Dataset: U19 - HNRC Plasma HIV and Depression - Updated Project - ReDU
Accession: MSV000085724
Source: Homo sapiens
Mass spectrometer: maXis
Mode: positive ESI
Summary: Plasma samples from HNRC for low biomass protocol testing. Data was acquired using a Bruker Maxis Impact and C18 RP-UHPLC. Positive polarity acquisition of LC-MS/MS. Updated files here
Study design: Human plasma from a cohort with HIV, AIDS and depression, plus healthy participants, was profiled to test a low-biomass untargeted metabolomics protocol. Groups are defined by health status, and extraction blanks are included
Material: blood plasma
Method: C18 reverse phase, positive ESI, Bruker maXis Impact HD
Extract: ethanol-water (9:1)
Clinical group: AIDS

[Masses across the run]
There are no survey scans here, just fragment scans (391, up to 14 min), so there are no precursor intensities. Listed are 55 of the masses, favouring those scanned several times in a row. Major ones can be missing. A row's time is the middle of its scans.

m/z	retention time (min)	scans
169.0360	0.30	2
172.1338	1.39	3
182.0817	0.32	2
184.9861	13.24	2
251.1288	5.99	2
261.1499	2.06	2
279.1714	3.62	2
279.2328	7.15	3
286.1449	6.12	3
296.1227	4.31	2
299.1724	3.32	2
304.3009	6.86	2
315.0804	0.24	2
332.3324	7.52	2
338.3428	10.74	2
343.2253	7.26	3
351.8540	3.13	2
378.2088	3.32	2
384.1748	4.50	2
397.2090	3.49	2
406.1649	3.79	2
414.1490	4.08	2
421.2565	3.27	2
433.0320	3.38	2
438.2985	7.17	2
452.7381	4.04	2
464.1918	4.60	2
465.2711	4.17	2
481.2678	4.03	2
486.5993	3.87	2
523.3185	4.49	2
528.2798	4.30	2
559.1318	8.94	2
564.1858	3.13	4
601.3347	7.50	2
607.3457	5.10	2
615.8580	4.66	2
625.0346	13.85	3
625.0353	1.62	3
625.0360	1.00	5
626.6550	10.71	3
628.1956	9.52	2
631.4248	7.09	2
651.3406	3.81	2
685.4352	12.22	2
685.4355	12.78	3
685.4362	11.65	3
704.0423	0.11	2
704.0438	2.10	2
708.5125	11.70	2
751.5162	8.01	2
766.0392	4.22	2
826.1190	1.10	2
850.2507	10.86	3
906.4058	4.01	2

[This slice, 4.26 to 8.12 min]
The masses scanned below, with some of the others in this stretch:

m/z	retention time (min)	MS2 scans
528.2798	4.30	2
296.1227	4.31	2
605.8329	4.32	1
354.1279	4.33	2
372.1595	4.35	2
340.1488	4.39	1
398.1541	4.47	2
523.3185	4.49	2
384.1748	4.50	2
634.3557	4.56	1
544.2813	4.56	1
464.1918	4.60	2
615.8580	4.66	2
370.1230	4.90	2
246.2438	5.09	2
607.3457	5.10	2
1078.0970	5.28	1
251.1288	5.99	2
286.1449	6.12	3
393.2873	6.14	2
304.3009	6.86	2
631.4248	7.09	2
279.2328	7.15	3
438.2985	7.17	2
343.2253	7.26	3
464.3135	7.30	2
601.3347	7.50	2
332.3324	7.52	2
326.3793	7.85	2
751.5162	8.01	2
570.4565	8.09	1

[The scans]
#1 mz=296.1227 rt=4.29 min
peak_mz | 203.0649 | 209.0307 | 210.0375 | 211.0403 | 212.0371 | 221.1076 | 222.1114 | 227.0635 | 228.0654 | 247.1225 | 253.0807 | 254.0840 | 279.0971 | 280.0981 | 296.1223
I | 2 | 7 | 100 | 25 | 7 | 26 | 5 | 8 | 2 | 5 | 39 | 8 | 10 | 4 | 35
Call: Tentative composition C17H18N3S+. This spectrum alone may not be enough to confirm it. Estimated probability 0.61.
Annotated peaks: m/z 210.0375 C13H8NS+ (C4H10N2 lost); m/z 221.1076 C15H13N2+ (C2H5NS lost); m/z 227.0635 C13H11N2S+ (C4H7N lost); m/z 247.1225 C17H15N2+ (H3NS lost); m/z 296.1223 C17H18N3S+ precursor
Structure candidates for C17H17N3S [M+H]+, most likely first: c1ccc2c(c1)N=C(N1CCNCC1)c1ccccc1S2 (49%); something else (51%)

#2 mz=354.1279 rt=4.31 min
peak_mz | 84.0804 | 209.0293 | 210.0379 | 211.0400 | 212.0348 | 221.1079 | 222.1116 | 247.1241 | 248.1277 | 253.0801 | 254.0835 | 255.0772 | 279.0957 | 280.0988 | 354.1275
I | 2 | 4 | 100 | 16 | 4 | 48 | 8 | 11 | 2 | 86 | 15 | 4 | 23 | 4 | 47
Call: Likely formula C19H19N3O2S ([M+H]+, ion C19H20N3O2S+). Estimated probability 1.00. Class: Benzothiazepines.
Annotated peaks: m/z 210.0379 C13H8NS+; m/z 221.1079 C15H13N2+; m/z 253.0801 C15H13N2S+; m/z 279.0957 C17H15N2S+ (C2H5NO2 lost); m/z 354.1275 C19H20N3O2S+ precursor
Structure candidates for C19H19N3O2S [M+H]+, most likely first: O=C(O)CN1CCN(C2=Nc3ccccc3Sc3ccccc32)CC1 (in silico) (21%); something else (79%)

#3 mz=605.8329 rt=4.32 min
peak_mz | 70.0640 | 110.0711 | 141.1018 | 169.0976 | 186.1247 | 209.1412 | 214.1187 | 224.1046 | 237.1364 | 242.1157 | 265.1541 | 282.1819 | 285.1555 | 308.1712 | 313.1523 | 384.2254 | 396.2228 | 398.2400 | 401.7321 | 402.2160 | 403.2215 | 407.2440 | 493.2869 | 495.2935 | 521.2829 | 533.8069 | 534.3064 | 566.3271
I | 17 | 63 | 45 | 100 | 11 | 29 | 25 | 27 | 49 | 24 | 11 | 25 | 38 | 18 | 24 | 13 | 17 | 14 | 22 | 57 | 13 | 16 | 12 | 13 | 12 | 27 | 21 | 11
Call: Fragments with one fitting formula: 110.0711 C5H8N3+. Possible markers: 110.0711 (histidine immonium).

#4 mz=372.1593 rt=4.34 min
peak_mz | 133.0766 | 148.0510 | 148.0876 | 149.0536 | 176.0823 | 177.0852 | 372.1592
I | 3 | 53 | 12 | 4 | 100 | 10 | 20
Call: Level 2: Trazodone | C19H22ClN5O | [M+H]+ | O=c1n(CCCN2CCN(c3cccc(Cl)c3)CC2)nc2ccccn12.
Annotated peaks: m/z 133.0766 C8H9N2+; m/z 148.0510 C7H6N3O+ (piece *Cn1nc2ccccn2c1=O); m/z 148.0876 C8H10N3+; m/z 176.0823 C9H10N3O+ (piece *CCCn1nc2ccccn2c1=O); m/z 372.1592 C19H23ClN5O+ precursor

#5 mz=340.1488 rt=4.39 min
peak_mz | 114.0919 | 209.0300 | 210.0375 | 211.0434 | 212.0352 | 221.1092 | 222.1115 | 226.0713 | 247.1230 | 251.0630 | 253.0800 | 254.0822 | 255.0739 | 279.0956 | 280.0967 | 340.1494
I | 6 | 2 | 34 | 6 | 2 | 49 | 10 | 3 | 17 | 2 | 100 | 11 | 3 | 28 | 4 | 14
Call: [M+H]+ of C19H21N3OS; best candidate, uncertain: Quetiapine Hydroxy Impurity, OCCN1CCN(C2=Nc3ccccc3Sc3ccccc32)CC1. Estimated probability 0.69. Class: Benzothiazepines.
Annotated peaks: m/z 114.0919 C6H12NO+; m/z 210.0375 C13H8NS+; m/z 247.1230 C17H15N2+ (C2H7NOS lost); m/z 253.0800 C15H13N2S+ (C4H9NO lost); m/z 279.0956 C17H15N2S+ (C2H7NO lost); m/z 340.1494 C19H22N3OS+ precursor
Structure candidates for C19H21N3OS [M+H]+, most likely first: Quetiapine Hydroxy Impurity, OCCN1CCN(C2=Nc3ccccc3Sc3ccccc32)CC1 (69%); [CH2-][S+]1C2=C(C=C=C2)C(N2CCN(CCO)CC2)=Nc2ccccc21 (in silico) (3%); something else (28%)

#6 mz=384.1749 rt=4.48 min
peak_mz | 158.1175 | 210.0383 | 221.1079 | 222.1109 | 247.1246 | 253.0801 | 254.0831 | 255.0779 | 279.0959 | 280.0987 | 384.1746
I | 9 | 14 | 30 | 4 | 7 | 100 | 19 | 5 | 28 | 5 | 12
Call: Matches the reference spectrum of Quetiapine. Formula C21H25N3O2S, ion [M+H]+, structure OCCOCCN1CCN(C2=Nc3ccccc3Sc3ccccc32)CC1.
Annotated peaks: m/z 158.1175 C8H16NO2+; m/z 221.1079 C15H13N2+; m/z 253.0801 C15H13N2S+; m/z 279.0959 C17H15N2S+; m/z 384.1746 C21H26N3O2S+ precursor

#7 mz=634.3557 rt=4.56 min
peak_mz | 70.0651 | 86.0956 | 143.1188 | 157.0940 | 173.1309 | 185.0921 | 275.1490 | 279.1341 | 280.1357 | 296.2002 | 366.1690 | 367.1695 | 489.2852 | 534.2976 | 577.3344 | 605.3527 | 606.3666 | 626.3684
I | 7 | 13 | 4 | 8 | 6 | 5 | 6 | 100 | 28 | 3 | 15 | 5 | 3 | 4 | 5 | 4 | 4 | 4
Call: Fragments with one fitting formula: 86.0956 C5H12N+, 70.0651 C4H8N+.

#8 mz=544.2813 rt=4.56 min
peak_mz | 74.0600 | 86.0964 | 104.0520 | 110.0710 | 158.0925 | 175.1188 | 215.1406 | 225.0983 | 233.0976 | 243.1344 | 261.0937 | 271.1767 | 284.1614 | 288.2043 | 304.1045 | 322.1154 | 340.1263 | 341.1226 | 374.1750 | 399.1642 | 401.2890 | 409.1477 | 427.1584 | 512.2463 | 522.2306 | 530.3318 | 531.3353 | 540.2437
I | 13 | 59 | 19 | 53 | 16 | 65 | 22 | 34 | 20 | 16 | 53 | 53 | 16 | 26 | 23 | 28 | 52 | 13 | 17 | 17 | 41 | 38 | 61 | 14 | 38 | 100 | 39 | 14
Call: Fragments with one fitting formula: 110.0710 C5H8N3+, 86.0964 C5H12N+, 74.0600 C3H8NO+. Possible markers: 110.0710 (histidine immonium), 86.0964 (leucine or isoleucine immonium).

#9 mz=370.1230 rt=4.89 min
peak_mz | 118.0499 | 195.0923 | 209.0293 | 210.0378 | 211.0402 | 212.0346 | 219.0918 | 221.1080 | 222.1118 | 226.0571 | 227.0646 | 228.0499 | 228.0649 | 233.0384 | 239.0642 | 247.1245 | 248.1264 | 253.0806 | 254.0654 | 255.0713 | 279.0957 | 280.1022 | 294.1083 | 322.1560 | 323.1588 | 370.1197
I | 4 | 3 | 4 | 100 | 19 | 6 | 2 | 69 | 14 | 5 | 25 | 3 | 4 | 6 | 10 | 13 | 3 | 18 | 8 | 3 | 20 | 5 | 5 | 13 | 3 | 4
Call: Likely formula C19H19N3O3S ([M+H]+, ion C19H20N3O3S+). Estimated probability 0.89. Class: Benzothiazepines.
Annotated peaks: m/z 210.0378 C13H8NS+; m/z 221.1080 C15H13N2+; m/z 227.0646 C13H11N2S+; m/z 233.0384 C11H9N2O2S+; m/z 239.0642 C14H11N2S+; m/z 279.0957 C17H15N2S+ (C2H5NO3 lost); m/z 322.1560 C19H20N3O2+ (OS lost); m/z 370.1197 C19H20N3O3S+ precursor
Structure candidates for C19H19N3O3S [M+H]+, most likely first: O=C(O)C[N+]1([O-])CCN(C2=Nc3ccccc3Sc3ccccc32)CC1 (in silico) (19%); something else (81%)

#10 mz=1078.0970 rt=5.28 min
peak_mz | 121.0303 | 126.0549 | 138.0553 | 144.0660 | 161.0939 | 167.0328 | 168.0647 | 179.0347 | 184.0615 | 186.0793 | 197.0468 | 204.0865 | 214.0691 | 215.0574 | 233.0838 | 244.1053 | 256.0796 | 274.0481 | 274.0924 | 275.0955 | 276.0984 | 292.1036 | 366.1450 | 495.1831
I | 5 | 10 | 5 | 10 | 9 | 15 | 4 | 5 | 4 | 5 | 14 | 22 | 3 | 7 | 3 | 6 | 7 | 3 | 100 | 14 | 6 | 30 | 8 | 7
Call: Fragments with one fitting formula: 144.0660 C6H10NO3+, 138.0553 C7H8NO2+, 126.0549 C6H8NO2+.

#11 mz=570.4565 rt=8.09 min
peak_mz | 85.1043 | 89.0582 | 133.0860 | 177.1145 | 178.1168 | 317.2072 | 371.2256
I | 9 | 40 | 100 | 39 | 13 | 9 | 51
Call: Composition C29H64NO9+; not identified further. Estimated probability 0.97. Class: Organooxygen compounds.
Annotated peaks: m/z 133.0860 C6H13O3+; m/z 177.1145 C11H15NO+•; m/z 371.2256 C16H35O9+

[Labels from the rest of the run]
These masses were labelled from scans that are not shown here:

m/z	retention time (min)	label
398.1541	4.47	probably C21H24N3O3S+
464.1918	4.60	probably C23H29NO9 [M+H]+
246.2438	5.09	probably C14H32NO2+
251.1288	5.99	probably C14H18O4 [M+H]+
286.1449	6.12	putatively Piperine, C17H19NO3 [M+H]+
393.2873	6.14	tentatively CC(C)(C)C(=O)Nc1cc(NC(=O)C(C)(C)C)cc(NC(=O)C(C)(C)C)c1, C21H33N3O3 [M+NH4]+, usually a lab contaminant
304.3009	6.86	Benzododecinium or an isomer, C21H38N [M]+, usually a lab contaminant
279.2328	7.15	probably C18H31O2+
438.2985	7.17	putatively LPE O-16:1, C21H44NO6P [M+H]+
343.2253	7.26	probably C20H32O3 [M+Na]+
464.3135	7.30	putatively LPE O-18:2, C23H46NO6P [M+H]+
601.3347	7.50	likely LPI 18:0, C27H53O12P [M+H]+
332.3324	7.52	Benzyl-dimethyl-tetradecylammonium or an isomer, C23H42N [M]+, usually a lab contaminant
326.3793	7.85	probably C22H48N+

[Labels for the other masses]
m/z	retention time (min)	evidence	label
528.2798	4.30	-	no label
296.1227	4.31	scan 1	tentatively C17H18N3S+
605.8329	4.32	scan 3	no label
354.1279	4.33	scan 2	probably C19H19N3O2S [M+H]+
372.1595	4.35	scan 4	putatively Trazodone, C19H22ClN5O [M+H]+
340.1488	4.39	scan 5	tentatively Quetiapine Hydroxy Impurity, C19H21N3OS [M+H]+
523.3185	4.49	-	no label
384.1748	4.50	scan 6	putatively Quetiapine, C21H25N3O2S [M+H]+
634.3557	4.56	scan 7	no label
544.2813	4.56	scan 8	no label
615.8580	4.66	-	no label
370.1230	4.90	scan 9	probably C19H19N3O3S [M+H]+
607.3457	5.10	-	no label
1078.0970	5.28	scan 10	no label
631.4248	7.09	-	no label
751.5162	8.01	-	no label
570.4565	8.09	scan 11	C29H64NO9+